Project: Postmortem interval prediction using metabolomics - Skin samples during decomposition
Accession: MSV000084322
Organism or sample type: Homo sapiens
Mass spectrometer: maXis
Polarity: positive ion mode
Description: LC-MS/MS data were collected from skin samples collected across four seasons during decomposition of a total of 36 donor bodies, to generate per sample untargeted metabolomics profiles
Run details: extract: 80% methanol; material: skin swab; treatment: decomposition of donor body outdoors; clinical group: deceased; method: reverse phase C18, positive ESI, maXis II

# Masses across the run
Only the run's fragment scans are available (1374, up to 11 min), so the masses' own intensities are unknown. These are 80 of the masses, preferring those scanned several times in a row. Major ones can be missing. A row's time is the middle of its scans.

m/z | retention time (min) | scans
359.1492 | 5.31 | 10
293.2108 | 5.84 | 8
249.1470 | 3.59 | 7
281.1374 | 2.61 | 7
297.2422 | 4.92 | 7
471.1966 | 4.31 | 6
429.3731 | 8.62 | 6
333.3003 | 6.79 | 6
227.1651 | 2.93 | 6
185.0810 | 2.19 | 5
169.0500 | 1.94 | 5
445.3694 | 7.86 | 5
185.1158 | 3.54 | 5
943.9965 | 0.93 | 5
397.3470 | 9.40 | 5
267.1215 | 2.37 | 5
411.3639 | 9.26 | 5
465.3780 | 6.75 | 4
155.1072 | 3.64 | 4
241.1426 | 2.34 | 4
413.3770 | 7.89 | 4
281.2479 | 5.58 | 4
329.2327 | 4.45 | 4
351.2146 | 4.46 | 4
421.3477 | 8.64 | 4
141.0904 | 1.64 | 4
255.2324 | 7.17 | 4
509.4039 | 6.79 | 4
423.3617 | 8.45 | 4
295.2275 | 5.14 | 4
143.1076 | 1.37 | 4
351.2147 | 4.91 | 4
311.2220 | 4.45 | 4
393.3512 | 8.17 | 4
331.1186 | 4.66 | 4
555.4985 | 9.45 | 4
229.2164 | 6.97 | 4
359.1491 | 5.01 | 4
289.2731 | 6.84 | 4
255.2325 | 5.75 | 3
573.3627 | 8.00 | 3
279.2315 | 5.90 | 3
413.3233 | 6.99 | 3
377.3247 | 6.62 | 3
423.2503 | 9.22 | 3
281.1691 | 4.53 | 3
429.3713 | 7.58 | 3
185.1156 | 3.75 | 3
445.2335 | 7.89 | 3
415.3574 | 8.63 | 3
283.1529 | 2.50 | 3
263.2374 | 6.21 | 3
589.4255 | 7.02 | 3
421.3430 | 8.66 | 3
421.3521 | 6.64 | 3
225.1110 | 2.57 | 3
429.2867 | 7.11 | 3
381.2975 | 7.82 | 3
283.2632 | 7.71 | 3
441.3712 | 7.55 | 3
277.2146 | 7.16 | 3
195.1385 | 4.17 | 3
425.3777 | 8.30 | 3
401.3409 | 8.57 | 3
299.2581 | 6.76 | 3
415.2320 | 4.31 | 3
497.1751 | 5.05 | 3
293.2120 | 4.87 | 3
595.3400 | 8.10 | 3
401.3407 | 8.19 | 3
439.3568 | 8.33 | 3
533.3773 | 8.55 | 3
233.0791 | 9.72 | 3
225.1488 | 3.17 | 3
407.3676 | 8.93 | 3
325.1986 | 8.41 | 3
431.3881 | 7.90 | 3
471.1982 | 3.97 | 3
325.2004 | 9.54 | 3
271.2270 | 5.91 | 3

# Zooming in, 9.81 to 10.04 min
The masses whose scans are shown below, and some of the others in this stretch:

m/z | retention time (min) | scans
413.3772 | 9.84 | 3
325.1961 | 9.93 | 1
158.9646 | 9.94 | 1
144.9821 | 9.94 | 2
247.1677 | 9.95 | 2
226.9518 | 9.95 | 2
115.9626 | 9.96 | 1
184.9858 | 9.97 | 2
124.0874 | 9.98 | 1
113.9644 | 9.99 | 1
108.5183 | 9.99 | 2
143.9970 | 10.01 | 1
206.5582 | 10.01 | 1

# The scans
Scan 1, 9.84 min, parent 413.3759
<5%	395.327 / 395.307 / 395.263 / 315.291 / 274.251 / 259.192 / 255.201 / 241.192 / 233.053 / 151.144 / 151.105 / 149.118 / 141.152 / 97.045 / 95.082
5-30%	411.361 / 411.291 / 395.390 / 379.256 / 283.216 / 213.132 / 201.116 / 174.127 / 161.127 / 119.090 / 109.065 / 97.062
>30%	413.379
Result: Best ion formula, uncertain: C29H49O+. This scan alone may not settle the call.

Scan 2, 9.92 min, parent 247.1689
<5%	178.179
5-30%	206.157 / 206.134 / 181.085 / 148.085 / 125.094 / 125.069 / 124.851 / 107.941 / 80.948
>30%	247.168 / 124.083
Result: Best ion formula, uncertain: C16H23O2+. This scan alone may not settle the call. Some main peaks are unassigned, so the spectrum may be mixed.

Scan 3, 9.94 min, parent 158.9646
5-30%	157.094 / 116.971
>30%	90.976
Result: Reads as salt cluster ion. This scan alone may not settle the call. (p = 0.95)

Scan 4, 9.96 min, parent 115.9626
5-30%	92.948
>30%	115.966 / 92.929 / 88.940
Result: Reads as inorganic or metal-containing ion. This scan alone may not settle the call. (p = 0.75)

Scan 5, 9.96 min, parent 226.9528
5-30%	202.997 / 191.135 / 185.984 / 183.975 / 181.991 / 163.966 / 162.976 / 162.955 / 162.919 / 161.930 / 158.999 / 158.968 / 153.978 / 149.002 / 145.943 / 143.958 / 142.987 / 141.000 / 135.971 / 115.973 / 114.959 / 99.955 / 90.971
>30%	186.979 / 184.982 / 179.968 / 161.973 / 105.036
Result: Reads as salt cluster ion. This scan alone may not settle the call. (p = 0.78)

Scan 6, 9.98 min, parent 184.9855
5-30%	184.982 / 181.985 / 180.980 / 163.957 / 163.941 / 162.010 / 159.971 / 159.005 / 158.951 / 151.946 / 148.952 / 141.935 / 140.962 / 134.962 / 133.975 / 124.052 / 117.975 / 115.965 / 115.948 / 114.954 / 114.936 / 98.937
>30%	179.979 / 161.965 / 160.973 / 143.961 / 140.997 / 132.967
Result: Reads as inorganic or metal-containing ion. This scan alone may not settle the call. (p = 0.78)

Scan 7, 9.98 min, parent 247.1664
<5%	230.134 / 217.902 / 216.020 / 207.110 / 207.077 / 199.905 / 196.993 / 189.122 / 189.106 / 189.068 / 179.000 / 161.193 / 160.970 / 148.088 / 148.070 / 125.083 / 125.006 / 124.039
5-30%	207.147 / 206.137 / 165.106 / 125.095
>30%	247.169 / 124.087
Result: The ion is C12H19N6+. This scan alone may not settle the call. (p = 0.97).
Assigned peaks:
  247.169: C12H19N6+ (precursor)
  124.087: C6H10N3+ loss of C6H9N3

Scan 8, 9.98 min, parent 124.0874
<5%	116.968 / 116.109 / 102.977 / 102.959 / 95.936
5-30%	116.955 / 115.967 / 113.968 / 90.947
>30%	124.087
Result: Best ion formula, uncertain: C6H10N3+. This scan alone may not settle the call.

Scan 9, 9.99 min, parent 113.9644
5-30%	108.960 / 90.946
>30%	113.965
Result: Probably not a sample metabolite as such: iron adduct ion, FeC2H4NO+. This scan alone may not settle the call. (p = 0.95)

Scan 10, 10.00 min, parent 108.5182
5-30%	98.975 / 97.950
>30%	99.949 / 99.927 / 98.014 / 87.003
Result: Reads as inorganic or metal-containing ion. This scan alone may not settle the call. (p = 0.72)

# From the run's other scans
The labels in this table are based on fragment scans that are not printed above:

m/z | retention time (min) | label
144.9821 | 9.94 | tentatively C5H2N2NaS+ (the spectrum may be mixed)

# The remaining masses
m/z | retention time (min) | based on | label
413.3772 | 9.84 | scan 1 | tentatively C29H49O+
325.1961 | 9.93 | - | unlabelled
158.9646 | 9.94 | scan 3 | probably a salt cluster ion
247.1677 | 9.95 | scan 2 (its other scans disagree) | tentatively C16H23O2+ (the spectrum may be mixed)
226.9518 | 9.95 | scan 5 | probably a salt cluster ion
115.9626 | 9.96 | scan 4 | probably an inorganic or metal-containing ion
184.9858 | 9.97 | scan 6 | probably an inorganic or metal-containing ion
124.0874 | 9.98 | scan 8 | tentatively C6H10N3+
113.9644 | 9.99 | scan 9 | probably an iron adduct ion
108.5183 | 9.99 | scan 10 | probably an inorganic or metal-containing ion
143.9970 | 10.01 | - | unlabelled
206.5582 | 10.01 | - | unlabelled